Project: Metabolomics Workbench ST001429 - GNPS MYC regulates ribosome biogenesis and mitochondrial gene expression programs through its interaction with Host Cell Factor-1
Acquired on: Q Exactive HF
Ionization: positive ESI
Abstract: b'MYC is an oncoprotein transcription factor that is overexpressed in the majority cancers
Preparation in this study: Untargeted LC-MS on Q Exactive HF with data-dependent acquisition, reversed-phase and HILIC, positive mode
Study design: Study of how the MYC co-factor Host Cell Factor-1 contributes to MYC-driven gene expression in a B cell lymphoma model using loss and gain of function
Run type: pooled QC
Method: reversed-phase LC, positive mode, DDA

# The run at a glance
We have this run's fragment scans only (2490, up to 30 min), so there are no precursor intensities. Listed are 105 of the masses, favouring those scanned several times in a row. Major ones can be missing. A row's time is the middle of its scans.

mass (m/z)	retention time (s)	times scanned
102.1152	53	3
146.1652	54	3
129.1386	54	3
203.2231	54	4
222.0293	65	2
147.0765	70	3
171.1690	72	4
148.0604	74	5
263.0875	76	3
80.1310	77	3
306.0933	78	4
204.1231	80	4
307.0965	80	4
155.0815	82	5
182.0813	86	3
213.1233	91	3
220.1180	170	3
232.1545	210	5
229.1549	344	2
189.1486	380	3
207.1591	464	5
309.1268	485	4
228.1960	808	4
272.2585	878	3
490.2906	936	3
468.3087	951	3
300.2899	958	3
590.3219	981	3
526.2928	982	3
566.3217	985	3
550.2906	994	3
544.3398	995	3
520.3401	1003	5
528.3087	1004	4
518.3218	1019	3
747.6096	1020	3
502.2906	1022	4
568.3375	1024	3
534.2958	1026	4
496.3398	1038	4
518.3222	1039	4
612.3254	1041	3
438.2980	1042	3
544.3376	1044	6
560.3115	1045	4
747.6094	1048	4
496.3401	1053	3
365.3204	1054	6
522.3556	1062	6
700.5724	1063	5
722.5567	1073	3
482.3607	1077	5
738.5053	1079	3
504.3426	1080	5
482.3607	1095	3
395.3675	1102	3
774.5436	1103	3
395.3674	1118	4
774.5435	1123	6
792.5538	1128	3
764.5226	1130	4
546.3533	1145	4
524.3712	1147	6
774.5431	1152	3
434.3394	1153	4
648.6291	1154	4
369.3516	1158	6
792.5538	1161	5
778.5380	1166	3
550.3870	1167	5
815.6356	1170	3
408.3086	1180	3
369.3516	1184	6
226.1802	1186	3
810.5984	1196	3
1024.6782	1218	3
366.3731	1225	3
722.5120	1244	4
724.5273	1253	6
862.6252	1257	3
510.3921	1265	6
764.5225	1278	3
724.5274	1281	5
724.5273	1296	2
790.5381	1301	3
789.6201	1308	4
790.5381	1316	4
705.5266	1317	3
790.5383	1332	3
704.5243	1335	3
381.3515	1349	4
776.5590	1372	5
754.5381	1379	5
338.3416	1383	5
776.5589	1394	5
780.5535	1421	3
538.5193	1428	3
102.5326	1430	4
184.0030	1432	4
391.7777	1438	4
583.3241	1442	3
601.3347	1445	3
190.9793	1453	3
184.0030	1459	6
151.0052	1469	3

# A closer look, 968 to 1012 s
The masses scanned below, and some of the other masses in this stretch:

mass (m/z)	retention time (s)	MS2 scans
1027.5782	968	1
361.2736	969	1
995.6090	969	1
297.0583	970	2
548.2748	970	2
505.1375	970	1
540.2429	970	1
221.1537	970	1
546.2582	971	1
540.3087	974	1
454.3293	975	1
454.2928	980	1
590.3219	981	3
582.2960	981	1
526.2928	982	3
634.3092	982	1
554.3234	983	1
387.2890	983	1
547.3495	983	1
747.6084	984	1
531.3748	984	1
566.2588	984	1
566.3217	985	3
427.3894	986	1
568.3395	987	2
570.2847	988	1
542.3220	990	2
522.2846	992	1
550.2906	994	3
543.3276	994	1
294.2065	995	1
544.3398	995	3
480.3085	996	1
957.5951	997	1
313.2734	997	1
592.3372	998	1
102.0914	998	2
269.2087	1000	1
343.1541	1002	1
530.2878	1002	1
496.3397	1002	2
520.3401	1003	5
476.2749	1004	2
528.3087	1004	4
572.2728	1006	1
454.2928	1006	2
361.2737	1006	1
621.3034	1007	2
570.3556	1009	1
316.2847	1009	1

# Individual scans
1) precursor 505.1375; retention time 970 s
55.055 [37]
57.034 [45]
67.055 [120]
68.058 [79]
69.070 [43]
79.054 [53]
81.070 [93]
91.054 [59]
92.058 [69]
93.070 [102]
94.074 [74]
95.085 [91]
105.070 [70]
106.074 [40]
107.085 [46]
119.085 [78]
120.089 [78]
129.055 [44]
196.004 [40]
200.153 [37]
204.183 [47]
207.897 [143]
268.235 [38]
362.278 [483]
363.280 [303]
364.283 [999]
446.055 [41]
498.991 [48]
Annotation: Small ions: 119.085 C9H11+, 105.070 C8H9+, 95.085 C7H11+, 93.070 C7H9+, 91.054 C7H7+, 81.070 C6H9+, 79.054 C6H7+, 67.055 C5H7+. Formula: undetermined. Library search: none.

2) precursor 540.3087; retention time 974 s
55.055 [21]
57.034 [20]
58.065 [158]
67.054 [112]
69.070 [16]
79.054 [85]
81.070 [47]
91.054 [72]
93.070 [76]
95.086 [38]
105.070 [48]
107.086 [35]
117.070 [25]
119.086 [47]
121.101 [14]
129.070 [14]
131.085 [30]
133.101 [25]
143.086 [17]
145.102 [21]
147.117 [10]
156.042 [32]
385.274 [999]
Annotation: Tentative formulas, best first: C28H47NO7P+ 0.58. The first would be C28H46NO7P as [M+H]+. Under C28H47NO7P+: peaks explained: 385.274 C25H37O3+, 119.086 C9H11+, 105.070 C8H9+, 93.070 C7H9+, 91.054 C7H7+, 81.070 C6H9+, 79.054 C6H7+, 67.054 C5H7+, 58.065 C3H8N+. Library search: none.

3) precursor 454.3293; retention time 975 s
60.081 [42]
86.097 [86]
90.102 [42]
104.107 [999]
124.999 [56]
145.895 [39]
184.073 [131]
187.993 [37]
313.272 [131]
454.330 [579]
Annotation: Probably LPC O-14:0, C22H48NO6P, as [M+H]+.
Assigned peaks: 60.081: C3H10N+ | 86.097: C5H12N+ | 104.107: C5H14NO+ | 124.999: C2H6O4P+ | 184.073: C5H15NO4P+ | 454.330: C22H49NO6P+ (precursor)

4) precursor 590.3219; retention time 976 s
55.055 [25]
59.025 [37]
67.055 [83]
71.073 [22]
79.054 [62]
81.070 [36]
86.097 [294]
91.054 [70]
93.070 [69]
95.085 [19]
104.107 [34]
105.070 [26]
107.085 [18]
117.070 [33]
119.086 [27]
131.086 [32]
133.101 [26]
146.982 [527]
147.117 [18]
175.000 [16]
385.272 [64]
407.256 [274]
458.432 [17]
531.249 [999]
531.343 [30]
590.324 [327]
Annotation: Tentatively the lipid LPC 22:6 (C30H50NO7P, [M+Na]+).
Assigned peaks: 67.055: C5H7+ | 79.054: C6H7+ | 86.097: C5H12N+ | 91.054: C7H7+ | 93.070: C7H9+ | 146.982: C2H5NaO4P+ | 531.249: C27H41NaO7P+ (loss of C3H9N) | 590.324: C30H50NNaO7P+ (precursor)

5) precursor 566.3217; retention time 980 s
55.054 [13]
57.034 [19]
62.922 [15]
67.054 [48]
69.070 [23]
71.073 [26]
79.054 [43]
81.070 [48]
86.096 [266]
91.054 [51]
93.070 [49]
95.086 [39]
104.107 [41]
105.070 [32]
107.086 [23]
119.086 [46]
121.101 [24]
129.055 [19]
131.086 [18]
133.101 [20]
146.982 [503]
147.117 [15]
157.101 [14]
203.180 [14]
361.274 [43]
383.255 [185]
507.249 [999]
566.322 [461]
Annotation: Likely formula C28H50NO7P ([M+Na]+, ion C28H50NNaO7P+). Likely class: Glycerophospholipids.
Assigned peaks: 67.054: C5H7+ | 79.054: C6H7+ | 81.070: C6H9+ | 86.096: C5H12N+ | 91.054: C7H7+ | 93.070: C7H9+ | 104.107: C5H14NO+ | 119.086: C9H11+ | 146.982: C2H5NaO4P+ | 361.274: C23H37O3+ | 507.249: C25H41NaO7P+ (loss of C3H9N) | 566.322: C28H50NNaO7P+ (precursor)

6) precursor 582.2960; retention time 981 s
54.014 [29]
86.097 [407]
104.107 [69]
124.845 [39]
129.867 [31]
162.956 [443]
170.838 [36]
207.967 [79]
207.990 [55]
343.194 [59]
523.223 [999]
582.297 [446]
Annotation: Elutes with scan 5, and together they fit one molecule, C28H50NO7P, as [M+Na]+ there and [M+K]+ here. That would make the ion C28H50KNO7P+.
Assigned peaks: 86.097: C5H12N+ | 104.107: C5H14NO+ | 162.956: C2H5KO4P+ | 523.223: C25H41KO7P+ (loss of C3H9N) | 582.297: C28H50KNO7P+ (precursor)

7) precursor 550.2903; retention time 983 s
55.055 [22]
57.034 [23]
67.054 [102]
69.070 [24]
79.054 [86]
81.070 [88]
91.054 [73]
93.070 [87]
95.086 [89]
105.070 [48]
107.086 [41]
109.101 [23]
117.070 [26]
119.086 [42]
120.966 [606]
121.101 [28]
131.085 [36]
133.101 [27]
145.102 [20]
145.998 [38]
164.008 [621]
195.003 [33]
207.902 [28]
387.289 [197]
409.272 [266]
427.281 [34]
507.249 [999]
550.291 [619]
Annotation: Probably LPE 22:5, C27H46NO7P, as [M+Na]+.
Assigned peaks: 67.054: C5H7+ | 79.054: C6H7+ | 81.070: C6H9+ | 91.054: C7H7+ | 93.070: C7H9+ | 95.086: C7H11+ | 105.070: C8H9+ | 107.086: C8H11+ | 119.086: C9H11+ | 164.008: C2H8NNaO4P+ | 387.289: C25H39O3+ | 507.249: C25H41NaO7P+ (loss of C2H5N) | 550.291: C27H46NNaO7P+ (precursor)

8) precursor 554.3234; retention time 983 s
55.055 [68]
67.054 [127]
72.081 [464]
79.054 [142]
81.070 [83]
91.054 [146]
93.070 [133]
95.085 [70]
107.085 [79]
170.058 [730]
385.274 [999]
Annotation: Likely formula C29H48NO7P ([M+H]+, ion C29H49NO7P+).
Possible structures for C29H48NO7P [M+H]+ (probability): CCC=CCC=CCC=CCC=CCC=CCC=CCCC(=O)OCC(O)COP(=O)(O)OCCN(C)C (in silico): 0.13 | CCC=CCC=CCC=CCC=CCC=CCC=CCCC(=O)OC(CO)COP(=O)(O)OCCN(C)C (in silico): 0.07 | other: 0.80
Assigned peaks: 55.055: C4H7+ | 67.054: C5H7+ | 72.081: C4H10N+ | 79.054: C6H7+ | 81.070: C6H9+ | 91.054: C7H7+ | 93.070: C7H9+ | 95.085: C7H11+ | 107.085: C8H11+ | 170.058: C4H13NO4P+ | 385.274: C25H37O3+

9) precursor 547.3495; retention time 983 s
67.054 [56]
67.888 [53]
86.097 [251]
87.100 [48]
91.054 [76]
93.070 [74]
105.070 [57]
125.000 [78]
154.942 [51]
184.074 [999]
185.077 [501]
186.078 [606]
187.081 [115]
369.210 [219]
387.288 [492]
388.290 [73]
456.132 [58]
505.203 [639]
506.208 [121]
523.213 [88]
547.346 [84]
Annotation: Small ions: 105.070 C8H9+, 93.070 C7H9+, 91.054 C7H7+, 86.097 C5H12N+, 67.054 C5H7+. Formula: undetermined. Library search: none.

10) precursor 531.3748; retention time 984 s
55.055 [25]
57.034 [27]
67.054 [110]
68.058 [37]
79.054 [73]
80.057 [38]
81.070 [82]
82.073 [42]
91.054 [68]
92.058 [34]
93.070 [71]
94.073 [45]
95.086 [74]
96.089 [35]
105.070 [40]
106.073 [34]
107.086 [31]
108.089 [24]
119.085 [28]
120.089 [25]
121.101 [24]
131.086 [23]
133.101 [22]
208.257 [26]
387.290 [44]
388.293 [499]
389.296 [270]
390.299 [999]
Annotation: Small ions: 95.086 C7H11+, 93.070 C7H9+, 91.054 C7H7+, 81.070 C6H9+, 79.054 C6H7+, 67.054 C5H7+. Formula: undetermined. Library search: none.

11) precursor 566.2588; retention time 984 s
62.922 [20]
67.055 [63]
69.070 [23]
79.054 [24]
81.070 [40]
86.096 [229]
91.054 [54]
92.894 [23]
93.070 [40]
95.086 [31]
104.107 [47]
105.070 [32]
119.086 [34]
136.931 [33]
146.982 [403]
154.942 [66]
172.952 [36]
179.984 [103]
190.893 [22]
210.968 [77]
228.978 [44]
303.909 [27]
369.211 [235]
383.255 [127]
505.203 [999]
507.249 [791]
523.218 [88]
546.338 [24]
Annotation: Small ions: 91.054 C7H7+, 86.096 C5H12N+, 67.055 C5H7+. Possible markers: 86.096 (leucine or isoleucine immonium). Formula: undetermined. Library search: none.

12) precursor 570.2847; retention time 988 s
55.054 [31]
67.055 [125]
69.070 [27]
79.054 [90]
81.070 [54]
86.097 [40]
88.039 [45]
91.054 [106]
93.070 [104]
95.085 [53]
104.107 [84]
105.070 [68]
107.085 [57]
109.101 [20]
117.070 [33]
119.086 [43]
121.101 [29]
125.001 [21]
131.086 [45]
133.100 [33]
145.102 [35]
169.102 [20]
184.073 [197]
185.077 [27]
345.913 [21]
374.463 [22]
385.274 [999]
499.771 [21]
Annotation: Probably LPS 22:6, C28H44NO9P, as [M+H]+.
Assigned peaks: 67.055: C5H7+ | 79.054: C6H7+ | 81.070: C6H9+ | 88.039: C3H6NO2+ | 91.054: C7H7+ | 93.070: C7H9+ | 95.085: C7H11+ | 104.107: C5H14NO+ | 105.070: C8H9+ | 107.085: C8H11+ | 119.086: C9H11+ | 131.086: C10H11+ | 184.073: C5H15NO4P+ | 385.274: C25H37O3+

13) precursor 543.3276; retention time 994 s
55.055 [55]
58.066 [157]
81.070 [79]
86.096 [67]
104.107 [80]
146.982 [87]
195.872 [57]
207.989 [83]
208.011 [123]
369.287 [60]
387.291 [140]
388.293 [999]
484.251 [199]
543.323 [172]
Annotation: Small ions: 104.107 C5H14NO+, 81.070 C6H9+, 58.066 C3H8N+, 55.055 C4H7+. Tentative formulas, best first: C27H47N2O9+ 0.31. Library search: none.

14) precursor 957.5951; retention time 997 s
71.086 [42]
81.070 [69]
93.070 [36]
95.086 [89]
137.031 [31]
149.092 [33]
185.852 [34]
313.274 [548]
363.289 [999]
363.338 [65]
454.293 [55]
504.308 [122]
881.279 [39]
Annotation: Small ions: 95.086 C7H11+, 81.070 C6H9+. Formula: undetermined. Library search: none.

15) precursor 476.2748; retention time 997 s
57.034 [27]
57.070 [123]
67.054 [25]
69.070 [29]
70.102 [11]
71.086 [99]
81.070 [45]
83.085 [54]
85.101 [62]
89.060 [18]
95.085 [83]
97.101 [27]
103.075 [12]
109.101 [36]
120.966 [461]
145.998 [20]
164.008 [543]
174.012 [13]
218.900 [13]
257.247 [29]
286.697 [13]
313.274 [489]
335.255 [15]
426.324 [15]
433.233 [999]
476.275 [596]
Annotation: Likely formula C21H44NO7P ([M+Na]+, ion C21H44NNaO7P+).
Assigned peaks: 57.070: C4H9+ | 71.086: C5H11+ | 81.070: C6H9+ | 83.085: C6H11+ | 85.101: C6H13+ | 95.085: C7H11+ | 164.008: C2H8NNaO4P+ | 313.274: C19H37O3+ | 433.233: C19H39NaO7P+ (loss of C2H5N) | 476.275: C21H44NNaO7P+ (precursor)

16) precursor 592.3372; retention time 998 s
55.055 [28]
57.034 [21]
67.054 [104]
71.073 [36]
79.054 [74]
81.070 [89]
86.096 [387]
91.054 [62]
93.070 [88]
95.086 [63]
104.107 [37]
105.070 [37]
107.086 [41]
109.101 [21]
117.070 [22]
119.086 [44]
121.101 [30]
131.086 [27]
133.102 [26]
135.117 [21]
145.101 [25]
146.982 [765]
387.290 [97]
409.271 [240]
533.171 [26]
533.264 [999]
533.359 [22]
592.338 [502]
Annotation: Probably LPC 22:5, C30H52NO7P, as [M+Na]+.
Assigned peaks: 67.054: C5H7+ | 79.054: C6H7+ | 81.070: C6H9+ | 86.096: C5H12N+ | 91.054: C7H7+ | 93.070: C7H9+ | 95.086: C7H11+ | 107.086: C8H11+ | 119.086: C9H11+ | 146.982: C2H5NaO4P+ | 387.290: C25H39O3+ | 533.264: C27H43NaO7P+ (loss of C3H9N) | 592.338: C30H52NNaO7P+ (precursor)

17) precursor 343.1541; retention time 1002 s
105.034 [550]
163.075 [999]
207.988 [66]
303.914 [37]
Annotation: Tentatively Di(propylene glycol) dibenzoate, CC(COCC(C)OC(=O)c1ccccc1)OC(=O)c1ccccc1 (C20H22O5, [M+H]+).
Possible structures for C20H22O5 [M+H]+ (probability): Di(propylene glycol) dibenzoate, CC(COCC(C)OC(=O)c1ccccc1)OC(=O)c1ccccc1: 0.52 | 3-(3-benzoyloxypropoxy)propyl benzoate, O=C(OCCCOCCCOC(=O)c1ccccc1)c1ccccc1: 0.14 | 2-(2-benzoyloxypropoxy)propyl benzoate, CC(COC(=O)c1ccccc1)OCC(C)OC(=O)c1ccccc1: 0.12 | 3-(2-benzoyloxypropoxy)propyl benzoate, CC(COCCCOC(=O)c1ccccc1)OC(=O)c1ccccc1: 0.04 | other: 0.18
Assigned peaks: 105.034: C7H5O+ | 163.075: C10H11O2+

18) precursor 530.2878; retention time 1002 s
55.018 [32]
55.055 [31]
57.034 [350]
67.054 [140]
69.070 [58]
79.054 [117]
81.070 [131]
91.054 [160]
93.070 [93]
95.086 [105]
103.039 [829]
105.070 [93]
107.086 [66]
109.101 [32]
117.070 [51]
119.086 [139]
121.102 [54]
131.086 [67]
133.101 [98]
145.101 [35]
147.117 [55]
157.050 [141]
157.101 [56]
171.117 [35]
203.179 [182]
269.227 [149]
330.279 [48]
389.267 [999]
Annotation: Ion formula C26H45NO8P+; adduct and structure open.
Assigned peaks: 57.034: C3H5O+ | 67.054: C5H7+ | 69.070: C5H9+ | 79.054: C6H7+ | 81.070: C6H9+ | 91.054: C7H7+ | 93.070: C7H9+ | 95.086: C7H11+ | 103.039: C4H7O3+ | 105.070: C8H9+ | 107.086: C8H11+ | 117.070: C9H9+ | 119.086: C9H11+ | 121.102: C9H13+ | 131.086: C10H11+ | 133.101: C10H13+ | 147.117: C11H15+ | 157.050: C7H9O4+ | 157.101: C12H13+ | 203.179: C15H23+ | 269.227: C20H29+ | 330.279: C22H36NO+

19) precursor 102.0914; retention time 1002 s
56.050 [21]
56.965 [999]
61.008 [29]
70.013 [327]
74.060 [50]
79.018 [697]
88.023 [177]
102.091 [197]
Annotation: Ion formula probably C5H12NO+. The call may need more than this one scan. Some main peaks are unassigned, so the spectrum may be mixed.

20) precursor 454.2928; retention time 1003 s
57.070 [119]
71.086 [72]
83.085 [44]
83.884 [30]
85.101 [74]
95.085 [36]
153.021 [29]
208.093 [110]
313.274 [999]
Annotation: Comes out with scan 15, and the two masses fit one molecule, C21H44NO7P, as [M+Na]+ there and [M+H]+ here. LPE 16:0, C21H44NO7P, [M+H]+; lysophosphatidylethanolamine by its class-specific fragments.
Assigned peaks: 57.070: C4H9+ | 71.086: C5H11+ | 83.085: C6H11+ | 85.101: C6H13+ | 313.274: C19H37O3+

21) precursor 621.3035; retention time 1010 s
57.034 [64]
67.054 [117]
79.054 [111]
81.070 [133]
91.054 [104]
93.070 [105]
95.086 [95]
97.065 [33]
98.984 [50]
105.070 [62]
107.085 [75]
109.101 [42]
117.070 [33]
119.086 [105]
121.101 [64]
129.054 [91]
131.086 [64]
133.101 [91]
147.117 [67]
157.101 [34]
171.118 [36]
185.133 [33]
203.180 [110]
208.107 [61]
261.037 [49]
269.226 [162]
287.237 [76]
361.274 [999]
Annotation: Tentatively the lipid LPI 20:4 (C29H49O12P, [M+H]+).
Assigned peaks: 57.034: C3H5O+ | 67.054: C5H7+ | 79.054: C6H7+ | 81.070: C6H9+ | 91.054: C7H7+ | 93.070: C7H9+ | 95.086: C7H11+ | 98.984: H4O4P+ | 105.070: C8H9+ | 107.085: C8H11+ | 109.101: C8H13+ | 119.086: C9H11+ | 121.101: C9H13+ | 129.054: C6H9O3+ | 131.086: C10H11+ | 133.101: C10H13+ | 147.117: C11H15+ | 203.180: C15H23+ | 261.037: C6H14O9P+ | 269.226: C20H29+ | 287.237: C20H31O+ | 361.274: C23H37O3+

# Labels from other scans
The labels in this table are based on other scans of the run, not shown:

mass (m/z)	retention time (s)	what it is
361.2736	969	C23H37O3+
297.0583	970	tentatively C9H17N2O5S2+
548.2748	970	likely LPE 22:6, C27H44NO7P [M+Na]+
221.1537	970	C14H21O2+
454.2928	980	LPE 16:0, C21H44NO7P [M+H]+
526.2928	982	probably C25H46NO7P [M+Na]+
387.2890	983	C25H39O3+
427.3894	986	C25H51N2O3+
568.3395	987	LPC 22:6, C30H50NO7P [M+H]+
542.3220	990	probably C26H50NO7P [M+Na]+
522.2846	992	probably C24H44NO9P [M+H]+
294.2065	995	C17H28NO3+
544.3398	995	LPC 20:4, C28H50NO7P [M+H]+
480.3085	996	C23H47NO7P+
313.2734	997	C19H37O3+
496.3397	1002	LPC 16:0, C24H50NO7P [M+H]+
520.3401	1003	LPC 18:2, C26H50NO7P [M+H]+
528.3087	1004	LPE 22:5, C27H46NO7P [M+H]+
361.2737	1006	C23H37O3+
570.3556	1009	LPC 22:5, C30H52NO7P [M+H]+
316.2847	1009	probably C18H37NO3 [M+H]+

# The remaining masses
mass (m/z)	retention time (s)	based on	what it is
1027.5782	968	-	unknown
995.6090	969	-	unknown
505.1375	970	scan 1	unknown
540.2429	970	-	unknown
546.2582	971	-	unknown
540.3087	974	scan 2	unknown
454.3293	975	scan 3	likely LPC O-14:0, C22H48NO6P [M+H]+
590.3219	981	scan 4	tentatively LPC 22:6, C30H50NO7P [M+Na]+
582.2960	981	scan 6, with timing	probably [M+K]+ of the molecule that gives 566.3217 (C28H50NO7P)
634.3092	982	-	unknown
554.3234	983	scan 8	probably C29H48NO7P [M+H]+
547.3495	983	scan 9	unknown
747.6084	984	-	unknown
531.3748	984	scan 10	unknown
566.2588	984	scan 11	unknown
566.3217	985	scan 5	probably C28H50NO7P [M+Na]+
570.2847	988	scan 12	likely LPS 22:6, C28H44NO9P [M+H]+
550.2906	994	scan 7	likely LPE 22:5, C27H46NO7P [M+Na]+
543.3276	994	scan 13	unknown
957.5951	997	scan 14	unknown
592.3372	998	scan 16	likely LPC 22:5, C30H52NO7P [M+Na]+
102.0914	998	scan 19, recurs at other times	tentatively C5H12NO+ (the spectrum may be mixed) (perhaps background, or a peak's tail)
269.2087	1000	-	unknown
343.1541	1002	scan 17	tentatively Di(propylene glycol) dibenzoate, C20H22O5 [M+H]+, usually a lab contaminant
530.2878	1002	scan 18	C26H45NO8P+
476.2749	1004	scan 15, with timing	probably [M+Na]+ of the molecule that gives 454.2928 (LPE 16:0)
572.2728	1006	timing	probably [M+2Na-H]+ of the molecule that gives 528.3087 (LPE 22:5)
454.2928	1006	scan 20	LPE 16:0, C21H44NO7P [M+H]+
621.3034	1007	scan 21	tentatively LPI 20:4, C29H49O12P [M+H]+

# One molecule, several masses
- At 985 s, 2 masses probably come from one molecule, C28H50NO7P: 566.3217 [M+Na]+ and 582.2960 [M+K]+.
- At 1004 s, 2 masses probably come from one molecule, LPE 22:5 (C27H46NO7P): 528.3087 [M+H]+ and 572.2728 [M+2Na-H]+.
- At 1006 s, 2 masses probably come from one molecule, LPE 16:0 (C21H44NO7P): 454.2928 [M+H]+ and 476.2749 [M+Na]+.